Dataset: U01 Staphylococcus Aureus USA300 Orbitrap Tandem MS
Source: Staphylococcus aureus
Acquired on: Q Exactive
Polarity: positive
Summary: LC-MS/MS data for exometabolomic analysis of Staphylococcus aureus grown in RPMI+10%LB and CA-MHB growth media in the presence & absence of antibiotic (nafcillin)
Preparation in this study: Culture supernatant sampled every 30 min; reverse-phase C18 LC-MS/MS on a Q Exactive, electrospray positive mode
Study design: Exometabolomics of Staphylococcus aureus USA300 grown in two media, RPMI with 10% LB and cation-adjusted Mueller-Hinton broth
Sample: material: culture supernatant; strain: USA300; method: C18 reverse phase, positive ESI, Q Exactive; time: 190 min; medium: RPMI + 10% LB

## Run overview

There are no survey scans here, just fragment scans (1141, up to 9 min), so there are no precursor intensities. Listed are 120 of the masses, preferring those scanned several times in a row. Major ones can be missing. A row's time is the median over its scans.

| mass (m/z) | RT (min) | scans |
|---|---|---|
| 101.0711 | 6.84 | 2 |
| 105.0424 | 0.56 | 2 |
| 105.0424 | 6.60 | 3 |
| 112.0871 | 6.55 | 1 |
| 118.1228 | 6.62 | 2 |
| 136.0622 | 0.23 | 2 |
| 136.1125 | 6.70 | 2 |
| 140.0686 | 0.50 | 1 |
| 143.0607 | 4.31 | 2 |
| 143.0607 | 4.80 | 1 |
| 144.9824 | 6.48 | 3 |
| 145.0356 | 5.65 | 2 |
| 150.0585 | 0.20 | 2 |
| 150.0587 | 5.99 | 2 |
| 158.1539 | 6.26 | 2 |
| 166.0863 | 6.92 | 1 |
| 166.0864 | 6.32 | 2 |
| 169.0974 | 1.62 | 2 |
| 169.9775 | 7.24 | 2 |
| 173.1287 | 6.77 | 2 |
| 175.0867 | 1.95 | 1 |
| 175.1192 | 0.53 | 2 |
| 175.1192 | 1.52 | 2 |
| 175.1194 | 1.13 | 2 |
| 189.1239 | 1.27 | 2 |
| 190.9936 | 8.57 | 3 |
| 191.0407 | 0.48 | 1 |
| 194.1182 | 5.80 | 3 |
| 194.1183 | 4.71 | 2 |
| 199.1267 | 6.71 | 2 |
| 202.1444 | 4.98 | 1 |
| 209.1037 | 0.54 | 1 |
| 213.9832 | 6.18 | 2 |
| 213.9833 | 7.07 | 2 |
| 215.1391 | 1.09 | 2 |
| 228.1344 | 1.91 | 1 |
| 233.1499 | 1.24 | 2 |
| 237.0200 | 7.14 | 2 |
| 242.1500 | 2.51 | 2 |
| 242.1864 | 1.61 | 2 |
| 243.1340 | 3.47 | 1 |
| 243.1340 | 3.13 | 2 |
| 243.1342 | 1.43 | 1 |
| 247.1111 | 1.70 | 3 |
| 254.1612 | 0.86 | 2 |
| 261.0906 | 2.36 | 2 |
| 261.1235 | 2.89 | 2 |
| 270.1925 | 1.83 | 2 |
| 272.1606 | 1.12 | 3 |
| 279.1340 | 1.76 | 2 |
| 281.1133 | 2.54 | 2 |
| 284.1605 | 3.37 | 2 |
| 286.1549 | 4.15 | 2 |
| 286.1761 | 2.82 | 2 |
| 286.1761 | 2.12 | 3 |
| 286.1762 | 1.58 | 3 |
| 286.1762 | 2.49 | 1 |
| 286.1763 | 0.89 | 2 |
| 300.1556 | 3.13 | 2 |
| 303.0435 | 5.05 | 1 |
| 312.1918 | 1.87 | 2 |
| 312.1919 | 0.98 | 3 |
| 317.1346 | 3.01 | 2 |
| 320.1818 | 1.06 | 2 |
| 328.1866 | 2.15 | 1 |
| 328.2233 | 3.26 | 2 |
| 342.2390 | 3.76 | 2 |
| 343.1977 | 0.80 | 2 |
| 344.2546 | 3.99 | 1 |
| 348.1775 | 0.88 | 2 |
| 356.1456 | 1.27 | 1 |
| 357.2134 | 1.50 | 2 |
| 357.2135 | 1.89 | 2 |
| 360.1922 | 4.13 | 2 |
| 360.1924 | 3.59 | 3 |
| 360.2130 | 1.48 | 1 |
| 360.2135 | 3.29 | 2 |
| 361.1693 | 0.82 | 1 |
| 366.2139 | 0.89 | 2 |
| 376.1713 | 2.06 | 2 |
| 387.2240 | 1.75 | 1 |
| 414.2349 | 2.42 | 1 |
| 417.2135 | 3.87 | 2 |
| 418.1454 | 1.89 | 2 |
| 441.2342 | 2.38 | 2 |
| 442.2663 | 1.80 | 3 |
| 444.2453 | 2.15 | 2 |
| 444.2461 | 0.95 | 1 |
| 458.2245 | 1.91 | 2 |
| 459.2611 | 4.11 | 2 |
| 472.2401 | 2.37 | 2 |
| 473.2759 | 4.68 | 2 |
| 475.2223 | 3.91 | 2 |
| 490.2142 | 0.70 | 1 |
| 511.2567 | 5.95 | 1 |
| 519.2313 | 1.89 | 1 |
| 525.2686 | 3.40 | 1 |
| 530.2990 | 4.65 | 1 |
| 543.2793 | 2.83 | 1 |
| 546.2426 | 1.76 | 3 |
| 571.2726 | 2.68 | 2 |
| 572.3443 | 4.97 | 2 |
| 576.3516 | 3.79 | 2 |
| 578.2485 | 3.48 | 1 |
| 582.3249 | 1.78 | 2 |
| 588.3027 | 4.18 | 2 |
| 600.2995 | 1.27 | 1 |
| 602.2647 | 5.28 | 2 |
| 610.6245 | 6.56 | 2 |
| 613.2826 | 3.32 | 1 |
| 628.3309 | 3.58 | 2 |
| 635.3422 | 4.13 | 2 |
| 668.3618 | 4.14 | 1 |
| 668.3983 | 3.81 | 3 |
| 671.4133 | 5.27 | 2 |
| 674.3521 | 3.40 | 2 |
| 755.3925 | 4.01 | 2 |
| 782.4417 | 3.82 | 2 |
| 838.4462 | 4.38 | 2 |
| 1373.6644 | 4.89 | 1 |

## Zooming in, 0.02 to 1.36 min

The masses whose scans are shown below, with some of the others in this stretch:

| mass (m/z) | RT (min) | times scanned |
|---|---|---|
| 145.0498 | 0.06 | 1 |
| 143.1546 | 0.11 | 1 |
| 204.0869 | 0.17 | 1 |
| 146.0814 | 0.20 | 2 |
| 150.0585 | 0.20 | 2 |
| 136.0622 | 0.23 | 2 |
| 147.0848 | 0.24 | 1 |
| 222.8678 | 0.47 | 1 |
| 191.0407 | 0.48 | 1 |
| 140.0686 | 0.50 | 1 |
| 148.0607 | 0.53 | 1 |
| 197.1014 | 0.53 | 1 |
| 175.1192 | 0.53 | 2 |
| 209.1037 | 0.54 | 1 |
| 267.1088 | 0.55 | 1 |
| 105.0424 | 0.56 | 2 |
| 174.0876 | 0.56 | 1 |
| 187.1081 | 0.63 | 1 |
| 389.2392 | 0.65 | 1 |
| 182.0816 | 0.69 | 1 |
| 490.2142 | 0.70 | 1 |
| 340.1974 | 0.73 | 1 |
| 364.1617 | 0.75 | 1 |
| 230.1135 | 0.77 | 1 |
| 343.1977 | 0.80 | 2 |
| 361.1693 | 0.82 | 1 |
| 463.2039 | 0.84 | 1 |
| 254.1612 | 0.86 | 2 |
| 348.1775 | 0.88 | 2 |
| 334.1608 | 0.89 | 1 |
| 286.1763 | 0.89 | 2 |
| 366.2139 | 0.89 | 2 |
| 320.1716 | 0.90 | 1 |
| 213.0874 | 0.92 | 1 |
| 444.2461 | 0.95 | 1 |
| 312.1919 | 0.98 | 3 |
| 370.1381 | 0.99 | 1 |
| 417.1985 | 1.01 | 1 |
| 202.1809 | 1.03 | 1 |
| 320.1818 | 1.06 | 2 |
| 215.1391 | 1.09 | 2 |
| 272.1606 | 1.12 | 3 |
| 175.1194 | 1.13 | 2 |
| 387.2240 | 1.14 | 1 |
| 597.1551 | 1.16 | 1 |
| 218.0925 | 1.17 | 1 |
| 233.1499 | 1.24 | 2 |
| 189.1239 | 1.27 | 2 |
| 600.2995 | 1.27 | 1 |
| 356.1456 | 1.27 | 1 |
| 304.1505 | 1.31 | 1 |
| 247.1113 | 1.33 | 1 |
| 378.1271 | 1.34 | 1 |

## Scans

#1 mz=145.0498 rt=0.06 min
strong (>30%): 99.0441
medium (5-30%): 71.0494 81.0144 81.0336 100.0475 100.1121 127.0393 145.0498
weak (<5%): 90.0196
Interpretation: The ion is C6H9O4+.
Assigned peaks:
145.0498 C6H9O4+ (precursor)
127.0393 C6H7O3+ (H2O lost)
99.0441 C5H7O2+ (CH2O2 lost)
81.0336 C5H5O+ (CH2O2 + H2O lost)
71.0494 C4H7O+ (C2H2O3 lost)

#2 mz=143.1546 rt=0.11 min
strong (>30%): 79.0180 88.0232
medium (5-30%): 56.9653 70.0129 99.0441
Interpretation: No confident match or formula.

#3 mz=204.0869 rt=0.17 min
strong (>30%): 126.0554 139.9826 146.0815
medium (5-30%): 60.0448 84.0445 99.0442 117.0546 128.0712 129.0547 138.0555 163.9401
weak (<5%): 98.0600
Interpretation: The ion is C8H14NO5+.
Assigned peaks:
146.0815 C6H12NO3+ (C2H2O2 lost)
138.0555 C7H8NO2+
129.0547 C6H9O3+ (C2H5NO2 lost)
128.0712 C6H10NO2+ (C2H4O3 lost)
126.0554 C6H8NO2+ (C2H6O3 lost)
117.0546 C5H9O3+ (C3H5NO2 lost)
99.0442 C5H7O2+ (C3H7NO3 lost)
98.0600 C5H8NO+ (C3H6O4 lost)
84.0445 C4H6NO+ (C4H8O4 lost)
60.0448 C2H6NO+ (C6H8O4 lost)

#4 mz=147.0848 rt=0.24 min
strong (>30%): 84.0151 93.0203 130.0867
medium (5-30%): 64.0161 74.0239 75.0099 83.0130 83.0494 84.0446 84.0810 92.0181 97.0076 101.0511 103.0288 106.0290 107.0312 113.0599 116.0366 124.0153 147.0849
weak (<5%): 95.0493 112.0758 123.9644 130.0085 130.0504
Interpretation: Tentative composition C6H12NO3+. What was isolated is the M+1 isotope of that ion.

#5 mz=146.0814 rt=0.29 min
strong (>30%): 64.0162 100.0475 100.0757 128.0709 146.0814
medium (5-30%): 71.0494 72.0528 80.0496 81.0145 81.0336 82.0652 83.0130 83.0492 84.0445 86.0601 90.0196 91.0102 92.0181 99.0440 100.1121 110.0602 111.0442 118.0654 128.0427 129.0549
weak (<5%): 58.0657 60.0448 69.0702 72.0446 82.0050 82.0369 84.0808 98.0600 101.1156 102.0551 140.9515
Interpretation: The ion is C6H12NO3+.
Assigned peaks:
146.0814 C6H12NO3+ (precursor)
129.0549 C6H9O3+ (NH3 lost)
128.0709 C6H10NO2+ (H2O lost)
111.0442 C6H7O2+ (H2O + NH3 lost)
110.0602 C6H8NO+ (2 H2O lost)
102.0551 C4H8NO2+ (C2H4O lost)
100.0757 C5H10NO+ (CH2O2 lost)
99.0440 C5H7O2+ (CH5NO lost)
98.0600 C5H8NO+ (CH4O2 lost)
90.0196 C2H4NO3+ (C4H8 lost)
86.0601 C4H8NO+ (C2H4O2 lost)
84.0808 C5H10N+ (CH2O3 lost)
84.0445 C4H6NO+ (C2H6O2 lost)
83.0492 C5H7O+ (CH5NO2 lost)
83.0130 C4H3O2+
82.0652 C5H8N+ (CH2O2 + H2O lost)
81.0336 C5H5O+
80.0496 C5H6N+
72.0446 C3H6NO+ (C3H6O2 lost)
71.0494 C4H7O+ (C2H5NO2 lost)
69.0702 C5H9+ (CH3NO3 lost)
60.0448 C2H6NO+ (C4H6O2 lost)
58.0657 C3H8N+ (C3H4O3 lost)

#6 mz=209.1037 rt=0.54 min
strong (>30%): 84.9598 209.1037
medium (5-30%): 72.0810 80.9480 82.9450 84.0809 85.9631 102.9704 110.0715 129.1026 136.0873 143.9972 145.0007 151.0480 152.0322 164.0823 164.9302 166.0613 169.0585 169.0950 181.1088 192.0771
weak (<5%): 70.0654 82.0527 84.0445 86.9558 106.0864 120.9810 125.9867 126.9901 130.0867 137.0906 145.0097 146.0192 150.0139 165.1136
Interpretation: Tentative composition C9H13N4O2+. The call may need more than this one scan.

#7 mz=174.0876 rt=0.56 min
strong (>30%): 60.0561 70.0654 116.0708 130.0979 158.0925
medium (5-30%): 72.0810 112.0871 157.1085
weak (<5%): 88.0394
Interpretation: Tentative composition C6H12N3O3+.
Possible structures for C6H11N3O3 [M+H]+ (probability):
2-oxoarginine, N=C(N)NCCCC(=O)C(=O)O 0.30
none of these 0.70
Assigned peaks:
130.0979 C5H12N3O+ (CO2 lost)
116.0708 C5H10NO2+ (CH2N2O lost)
112.0871 C5H10N3+ (CH2O3 lost)
88.0394 C3H6NO2+ (C3H6N2O lost)
72.0810 C4H10N+ (C2H2N2O3 lost)
70.0654 C4H8N+ (C2H4N2O3 lost)

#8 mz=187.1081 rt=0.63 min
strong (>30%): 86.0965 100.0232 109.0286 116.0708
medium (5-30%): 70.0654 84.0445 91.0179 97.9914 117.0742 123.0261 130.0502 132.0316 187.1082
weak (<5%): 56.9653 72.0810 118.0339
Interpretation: Likely formula C8H14N2O3 ([M+H]+, ion C8H15N2O3+).
Possible structures for C8H14N2O3 [M+H]+ (probability):
Alanyl-proline, CC(N)C(=O)N1CCCC1C(=O)O 0.25
none of these 0.75
Assigned peaks:
187.1082 C8H15N2O3+ (precursor)
130.0502 C5H8NO3+ (C3H7N lost)
116.0708 C5H10NO2+ (C3H5NO lost)
109.0286 C6H5O2+
86.0965 C5H12N+ (C3H3NO3 lost)
84.0445 C4H6NO+ (C4H9NO2 lost)
72.0810 C4H10N+ (C4H5NO3 lost)
70.0654 C4H8N+ (C4H7NO3 lost)

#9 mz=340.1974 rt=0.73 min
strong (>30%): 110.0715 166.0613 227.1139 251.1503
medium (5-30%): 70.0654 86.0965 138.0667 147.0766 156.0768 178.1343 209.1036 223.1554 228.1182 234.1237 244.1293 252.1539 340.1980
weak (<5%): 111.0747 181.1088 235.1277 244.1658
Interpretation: Tentatively CCC(C)C(N)C(=O)NC(Cc1cnc[nH]1)C(=O)NC(C)C(=O)O or a related isomer (C15H25N5O4, [M+H]+). Class: Polypeptides.
Possible structures for C15H25N5O4 [M+H]+ (probability):
CCC(C)C(N)C(=O)NC(Cc1cnc[nH]1)C(=O)NC(C)C(=O)O 0.09
CC(C)CC(N)C(=O)NC(Cc1cnc[nH]1)C(=O)NC(C)C(=O)O 0.05
none of these 0.86
Assigned peaks:
340.1980 C15H26N5O4+ (precursor)
251.1503 C12H19N4O2+ (C3H7NO2 lost)
244.1658 C11H22N3O3+ (C4H4N2O lost)
244.1293 C10H18N3O4+ (C5H8N2 lost)
234.1237 C12H16N3O2+ (C3H10N2O2 lost)
227.1139 C9H15N4O3+ (C6H11NO lost)
223.1554 C11H19N4O+ (C4H7NO3 lost)
209.1036 C9H13N4O2+ (C6H13NO2 lost)
181.1088 C8H13N4O+ (C7H13NO3 lost)
178.1343 C10H16N3+ (C5H10N2O4 lost)
166.0613 C7H8N3O2+ (C8H18N2O2 lost)
156.0768 C6H10N3O2+ (C9H16N2O2 lost)
147.0766 C5H11N2O3+ (C10H15N3O lost)
138.0667 C6H8N3O+
110.0715 C5H8N3+
86.0965 C5H12N+
70.0654 C4H8N+

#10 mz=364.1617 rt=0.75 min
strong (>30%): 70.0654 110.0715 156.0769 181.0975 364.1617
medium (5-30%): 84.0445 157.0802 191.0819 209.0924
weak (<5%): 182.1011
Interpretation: Likely formula C16H21N5O5 ([M+H]+, ion C16H22N5O5+).
Possible structures (probability):
O=C1CCC(C(=O)N2CCCC2C(=O)NC(Cc2cnc[nH]2)C(=O)O)N1 as [M+H]+ (in silico) 0.17
NC(CCC(=O)O)C(=O)N1CCCC1C(=O)NC(Cc1cnc[nH]1)C(=O)O as [M+H-H2O]+ 0.08
O=C1CCC(C(=O)NC(CC2C=NC=N2)C(=O)N2CCCC2C(=O)O)N1 as [M+H]+ 0.03
none of these 0.72
Assigned peaks:
364.1617 C16H22N5O5+ (precursor)
209.0924 C10H13N2O3+ (C6H9N3O2 lost)
191.0819 C10H11N2O2+ (C6H11N3O3 lost)
181.0975 C9H13N2O2+ (C7H9N3O3 lost)
156.0769 C6H10N3O2+
110.0715 C5H8N3+
84.0445 C4H6NO+
70.0654 C4H8N+

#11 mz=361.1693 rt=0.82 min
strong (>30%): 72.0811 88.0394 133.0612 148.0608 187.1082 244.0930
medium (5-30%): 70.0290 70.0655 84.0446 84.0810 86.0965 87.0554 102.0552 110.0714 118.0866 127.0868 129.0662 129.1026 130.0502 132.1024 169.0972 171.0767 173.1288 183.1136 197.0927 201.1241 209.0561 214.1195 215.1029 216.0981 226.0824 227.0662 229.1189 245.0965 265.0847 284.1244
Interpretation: Tentative formulas, best first: C12H26N4NaO7+ 0.18. Low-mass fragments fit 173.1288 C8H17N2O2+, 148.0608 C5H10NO4+, 132.1024 C6H14NO2+, 130.0502 C5H8NO3+, 129.1026 C6H13N2O+, 129.0662 C5H9N2O2+, 127.0868 C6H11N2O+, 118.0866 C5H12NO2+, 110.0714 C5H8N3+, 102.0552 C4H8NO2+, 88.0394 C3H6NO2+, 87.0554 C3H7N2O+, 86.0965 C5H12N+, 84.0810 C5H10N+, 84.0446 C4H6NO+, 72.0811 C4H10N+, 70.0655 C4H8N+, 70.0290 C3H4NO+. Possible markers: 86.0965 (leucine or isoleucine immonium), 84.0446 (glutamate or glutamine fragment).

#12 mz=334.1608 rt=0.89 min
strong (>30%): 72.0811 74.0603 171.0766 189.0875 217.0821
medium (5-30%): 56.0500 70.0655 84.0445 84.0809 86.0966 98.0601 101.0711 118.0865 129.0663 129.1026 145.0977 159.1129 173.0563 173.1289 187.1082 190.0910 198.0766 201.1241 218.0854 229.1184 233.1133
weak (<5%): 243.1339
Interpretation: Tentatively Thr-Asp-Val, CC(C)C(NC(=O)C(CC(=O)O)NC(=O)C(N)C(C)O)C(=O)O or a related isomer (C13H23N3O7, [M+H]+). Class: Carboxylic acids and derivatives.
Possible structures for C13H23N3O7 [M+H]+ (probability):
Thr-Asp-Val, CC(C)C(NC(=O)C(CC(=O)O)NC(=O)C(N)C(C)O)C(=O)O 0.38
none of these 0.62
Assigned peaks:
243.1339 C11H19N2O4+ (C2H5NO3 lost)
233.1133 C9H17N2O5+ (C4H7NO2 lost)
229.1184 C10H17N2O4+ (C3H7NO3 lost)
217.0821 C8H13N2O5+ (C5H11NO2 lost)
201.1241 C9H17N2O3+ (C4H7NO4 lost)
198.0766 C9H12NO4+ (C4H12N2O3 lost)
189.0875 C7H13N2O4+ (C6H11NO3 lost)
187.1082 C8H15N2O3+ (C5H9NO4 lost)
173.1289 C8H17N2O2+ (C5H7NO5 lost)
173.0563 C6H9N2O4+ (C7H15NO3 lost)
171.0766 C7H11N2O3+ (C6H13NO4 lost)
159.1129 C7H15N2O2+ (C6H9NO5 lost)
145.0977 C6H13N2O2+ (C7H11NO5 lost)
129.1026 C6H13N2O+
129.0663 C5H9N2O2+
118.0865 C5H12NO2+
101.0711 C4H9N2O+
98.0601 C5H8NO+
86.0966 C5H12N+
84.0809 C5H10N+
84.0445 C4H6NO+
74.0603 C3H8NO+
72.0811 C4H10N+
70.0655 C4H8N+
56.0500 C3H6N+

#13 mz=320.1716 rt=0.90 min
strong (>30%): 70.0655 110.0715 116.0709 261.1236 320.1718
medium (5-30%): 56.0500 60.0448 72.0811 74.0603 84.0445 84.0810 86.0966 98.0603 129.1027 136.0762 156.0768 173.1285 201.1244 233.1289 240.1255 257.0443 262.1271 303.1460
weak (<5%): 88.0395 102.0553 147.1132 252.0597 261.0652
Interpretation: Tentatively N=C(N)NCCCC1NC(=O)C(Cc2ccc(O)cc2)NC1=O or a related isomer (C15H21N5O3, [M+H]+).
Assigned peaks:
320.1718 C15H22N5O3+ (precursor)
303.1460 C15H19N4O3+ (NH3 lost)
261.1236 C14H17N2O3+ (CH5N3 lost)
240.1255 C13H14N5+
233.1289 C13H17N2O2+ (C2H5N3O lost)
201.1244 C9H17N2O3+ (C6H5N3 lost)
173.1285 C8H17N2O2+ (C7H5N3O lost)
156.0768 C6H10N3O2+ (C9H12N2O lost)
147.1132 C6H15N2O2+ (C9H7N3O lost)
136.0762 C8H10NO+ (C7H12N4O2 lost)
129.1027 C6H13N2O+ (C9H9N3O2 lost)
116.0709 C5H10NO2+
110.0715 C5H8N3+
102.0553 C4H8NO2+
98.0603 C5H8NO+
88.0395 C3H6NO2+
86.0966 C5H12N+
84.0810 C5H10N+
84.0445 C4H6NO+
74.0603 C3H8NO+
72.0811 C4H10N+
70.0655 C4H8N+
60.0448 C2H6NO+
56.0500 C3H6N+

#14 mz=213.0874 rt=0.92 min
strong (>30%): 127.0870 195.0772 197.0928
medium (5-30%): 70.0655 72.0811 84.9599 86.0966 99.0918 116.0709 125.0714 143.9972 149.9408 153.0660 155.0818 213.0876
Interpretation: Likely formula C9H12N2O4 ([M+H]+, ion C9H13N2O4+).
Possible structures for C9H12N2O4 [M+H]+ (probability):
O=C(O)CC1NC(=O)C2CCCN2C1=O 0.49
2-(1-cyclobutyl-2,5-dioxoimidazolidin-4-yl)acetic acid, O=C(O)CC1NC(=O)N(C2CCC2)C1=O 0.03
none of these 0.48
Assigned peaks:
213.0876 C9H13N2O4+ (precursor)
195.0772 C9H11N2O3+ (H2O lost)
155.0818 C7H11N2O2+ (C2H2O2 lost)
153.0660 C7H9N2O2+ (C2H4O2 lost)
127.0870 C6H11N2O+ (C3H2O3 lost)
125.0714 C6H9N2O+ (C3H4O3 lost)
116.0709 C5H10NO2+ (C4H3NO2 lost)
99.0918 C5H11N2+ (C4H2O4 lost)
72.0811 C4H10N+ (C5H3NO4 lost)
70.0655 C4H8N+ (C5H5NO4 lost)

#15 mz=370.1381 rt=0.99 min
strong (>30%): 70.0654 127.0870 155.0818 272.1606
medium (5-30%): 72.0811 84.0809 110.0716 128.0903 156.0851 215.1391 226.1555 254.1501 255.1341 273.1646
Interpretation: Tentative composition C12H25N3O8P+.
Assigned peaks:
272.1606 C12H22N3O4+ (H3PO4 lost)
226.1555 C11H20N3O2+ (CH5O6P lost)
215.1391 C10H19N2O3+ (C2H6NO5P lost)
155.0818 C7H11N2O2+
127.0870 C6H11N2O+
110.0716 C5H8N3+
84.0809 C5H10N+
72.0811 C4H10N+
70.0654 C4H8N+

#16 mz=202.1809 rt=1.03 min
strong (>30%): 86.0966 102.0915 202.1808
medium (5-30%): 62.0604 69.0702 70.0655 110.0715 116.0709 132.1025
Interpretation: Tentatively 4-Hydroxy-1-(2-hydroxyethyl)-2,2,6,6-tetramethylpiperidine, CC1(C)CC(O)CC(C)(C)N1CCO (C11H23NO2, [M+H]+).
Possible structures for C11H23NO2 [M+H]+ (probability):
4-Hydroxy-1-(2-hydroxyethyl)-2,2,6,6-tetramethylpiperidine, CC1(C)CC(O)CC(C)(C)N1CCO 0.56
none of these 0.44
Assigned peaks:
202.1808 C11H24NO2+ (precursor)
132.1025 C6H14NO2+ (C5H10 lost)
116.0709 C5H10NO2+ (C6H14 lost)
102.0915 C5H12NO+ (C6H12O lost)
86.0966 C5H12N+ (C6H12O2 lost)
70.0655 C4H8N+ (C7H16O2 lost)
69.0702 C5H9+ (C6H15NO2 lost)
62.0604 C2H8NO+ (C9H16O lost)

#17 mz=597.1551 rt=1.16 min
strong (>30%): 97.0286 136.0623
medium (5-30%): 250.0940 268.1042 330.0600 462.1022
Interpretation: Tentatively Nc1ncnc2c1ncn2C1OC(COP(=O)(O)OC2C(CO)OC(n3cnc4c(N)ncnc43)C2O)C(O)C1O or a related isomer (C20H25N10O10P, [M+H]+).
Possible structures for C20H25N10O10P [M+H]+ (probability):
Nc1ncnc2c1ncn2C1OC(COP(=O)(O)OC2C(CO)OC(n3cnc4c(N)ncnc43)C2O)C(O)C1O 0.32
Nc1ncnc2c1ncn2C1OC(COP(=O)(O)OC2C(O)C(CO)OC2n2cnc3c(N)ncnc32)C(O)C1O 0.10
Nc1ncnc2c1ncn2C1OC(COP(=O)(O)OCC2OC(n3cnc4c(N)ncnc43)C(O)C2O)C(O)C1O 0.04
COC1OC(n2cnc3c(N)ncnc32)C(O)C1OP(=O)(O)OCC1OC(n2cnc3c(N)ncnc32)C(O)C1O 0.04
none of these 0.50
Assigned peaks:
250.0940 C10H12N5O3+
136.0623 C5H6N5+
97.0286 C5H5O2+

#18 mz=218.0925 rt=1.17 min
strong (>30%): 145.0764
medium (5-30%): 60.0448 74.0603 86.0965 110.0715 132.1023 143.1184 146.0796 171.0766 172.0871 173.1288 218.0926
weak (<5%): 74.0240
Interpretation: Tentative composition C11H12N3O2+.
Possible structures for C11H11N3O2 [M+H]+ (probability):
O=C(O)C1Cc2c([nH]c3ncccc23)CN1 0.21
none of these 0.79
Assigned peaks:
218.0926 C11H12N3O2+ (precursor)
172.0871 C10H10N3+ (CH2O2 lost)
145.0764 C9H9N2+ (C2H3NO2 lost)
110.0715 C5H8N3+ (C6H4O2 lost)
74.0603 C3H8NO+ (C8H4N2O lost)
74.0240 C2H4NO2+ (C9H8N2 lost)
60.0448 C2H6NO+ (C9H6N2O lost)

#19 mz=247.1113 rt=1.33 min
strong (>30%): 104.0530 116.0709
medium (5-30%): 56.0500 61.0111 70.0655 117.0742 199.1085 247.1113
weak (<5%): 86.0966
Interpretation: Likely Methionylproline, CSCCC(N)C(=O)N1CCCC1C(=O)O or a close isomer (C10H18N2O3S, [M+H]+).
Assigned peaks:
247.1113 C10H19N2O3S+ (precursor)
199.1085 C9H15N2O3+ (CH4S lost)
116.0709 C5H10NO2+ (C5H9NOS lost)
104.0530 C4H10NS+ (C6H9NO3 lost)
86.0966 C5H12N+ (C5H7NO3S lost)
70.0655 C4H8N+ (C6H11NO3S lost)
61.0111 C2H5S+ (C8H14N2O3 lost)
56.0500 C3H6N+ (C7H13NO3S lost)

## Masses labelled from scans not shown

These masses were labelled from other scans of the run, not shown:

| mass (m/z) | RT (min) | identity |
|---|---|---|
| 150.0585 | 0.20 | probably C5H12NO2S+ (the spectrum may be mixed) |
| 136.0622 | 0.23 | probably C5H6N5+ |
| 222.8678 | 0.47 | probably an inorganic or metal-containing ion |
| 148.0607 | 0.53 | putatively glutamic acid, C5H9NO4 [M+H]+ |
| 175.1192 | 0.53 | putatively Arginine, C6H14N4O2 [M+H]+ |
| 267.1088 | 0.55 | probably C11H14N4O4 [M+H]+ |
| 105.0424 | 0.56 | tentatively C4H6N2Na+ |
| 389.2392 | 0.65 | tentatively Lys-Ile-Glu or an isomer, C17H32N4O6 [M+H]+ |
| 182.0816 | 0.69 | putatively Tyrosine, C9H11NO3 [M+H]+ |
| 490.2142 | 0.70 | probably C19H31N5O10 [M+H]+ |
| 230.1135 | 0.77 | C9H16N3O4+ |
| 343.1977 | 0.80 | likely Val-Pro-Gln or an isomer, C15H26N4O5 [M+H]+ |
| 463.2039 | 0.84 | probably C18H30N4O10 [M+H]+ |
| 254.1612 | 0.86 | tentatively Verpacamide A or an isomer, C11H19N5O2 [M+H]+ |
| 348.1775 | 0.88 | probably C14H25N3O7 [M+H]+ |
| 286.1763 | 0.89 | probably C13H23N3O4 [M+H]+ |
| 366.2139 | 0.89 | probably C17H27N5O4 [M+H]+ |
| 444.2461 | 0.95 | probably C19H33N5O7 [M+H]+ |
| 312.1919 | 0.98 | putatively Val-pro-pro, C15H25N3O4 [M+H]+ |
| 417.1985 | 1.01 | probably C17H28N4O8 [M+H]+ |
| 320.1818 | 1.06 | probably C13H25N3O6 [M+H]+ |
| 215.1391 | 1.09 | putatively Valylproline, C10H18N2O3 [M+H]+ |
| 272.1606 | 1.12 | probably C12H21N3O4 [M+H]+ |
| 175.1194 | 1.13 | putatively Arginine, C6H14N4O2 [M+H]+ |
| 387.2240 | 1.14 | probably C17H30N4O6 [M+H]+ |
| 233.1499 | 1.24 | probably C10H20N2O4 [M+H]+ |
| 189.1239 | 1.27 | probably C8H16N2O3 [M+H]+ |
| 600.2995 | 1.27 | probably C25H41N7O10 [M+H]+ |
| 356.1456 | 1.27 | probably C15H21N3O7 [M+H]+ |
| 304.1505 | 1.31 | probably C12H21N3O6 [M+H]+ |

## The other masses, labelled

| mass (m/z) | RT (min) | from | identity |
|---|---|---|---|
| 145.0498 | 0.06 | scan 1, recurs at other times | C6H9O4+ (perhaps background, or a peak's tail) |
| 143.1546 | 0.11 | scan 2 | unassigned |
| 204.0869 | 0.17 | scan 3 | C8H14NO5+ |
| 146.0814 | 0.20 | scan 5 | C6H12NO3+ |
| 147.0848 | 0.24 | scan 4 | perhaps an isotope peak of C6H12NO3+ |
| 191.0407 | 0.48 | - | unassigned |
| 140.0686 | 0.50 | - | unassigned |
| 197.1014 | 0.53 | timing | probably [M+Na]+ of the molecule that gives 175.1192 (putatively Arginine) |
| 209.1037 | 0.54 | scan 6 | tentatively C9H13N4O2+ |
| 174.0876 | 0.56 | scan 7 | tentatively C6H12N3O3+ |
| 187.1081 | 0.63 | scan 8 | probably C8H14N2O3 [M+H]+ |
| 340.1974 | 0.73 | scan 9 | tentatively CCC(C)C(N)C(=O)NC(Cc1cnc[nH]1)C(=O)NC(C)C(=O)O or an isomer, C15H25N5O4 [M+H]+ |
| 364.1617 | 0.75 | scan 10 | probably C16H21N5O5 [M+H]+ |
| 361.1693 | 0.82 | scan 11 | unassigned |
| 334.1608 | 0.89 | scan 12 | tentatively Thr-Asp-Val or an isomer, C13H23N3O7 [M+H]+ |
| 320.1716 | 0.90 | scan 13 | tentatively N=C(N)NCCCC1NC(=O)C(Cc2ccc(O)cc2)NC1=O or an isomer, C15H21N5O3 [M+H]+ |
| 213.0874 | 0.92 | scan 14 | probably C9H12N2O4 [M+H]+ |
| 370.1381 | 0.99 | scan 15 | tentatively C12H25N3O8P+ |
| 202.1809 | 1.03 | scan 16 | tentatively 4-Hydroxy-1-(2-hydroxyethyl)-2,2,6,6-tetramethylpiperidine, C11H23NO2 [M+H]+, usually a lab contaminant |
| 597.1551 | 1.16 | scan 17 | tentatively Nc1ncnc2c1ncn2C1OC(COP(=O)(O)OC2C(CO)OC(n3cnc4c(N)ncnc43)C2O)C(O)C1O or an isomer, C20H25N10O10P [M+H]+ |
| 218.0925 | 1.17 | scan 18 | tentatively C11H12N3O2+ |
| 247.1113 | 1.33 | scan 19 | likely Methionylproline or an isomer, C10H18N2O3S [M+H]+ |
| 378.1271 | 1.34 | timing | probably [M+Na]+ of the molecule that gives 356.1456 (C15H21N3O7) |

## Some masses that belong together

- At 0.53 min, 2 masses probably come from one molecule, putatively Arginine (C6H14N4O2): 175.1192 [M+H]+ and 197.1014 [M+Na]+.
- At 1.27 min, 2 masses probably come from one molecule, C15H21N3O7: 356.1456 [M+H]+ and 378.1271 [M+Na]+.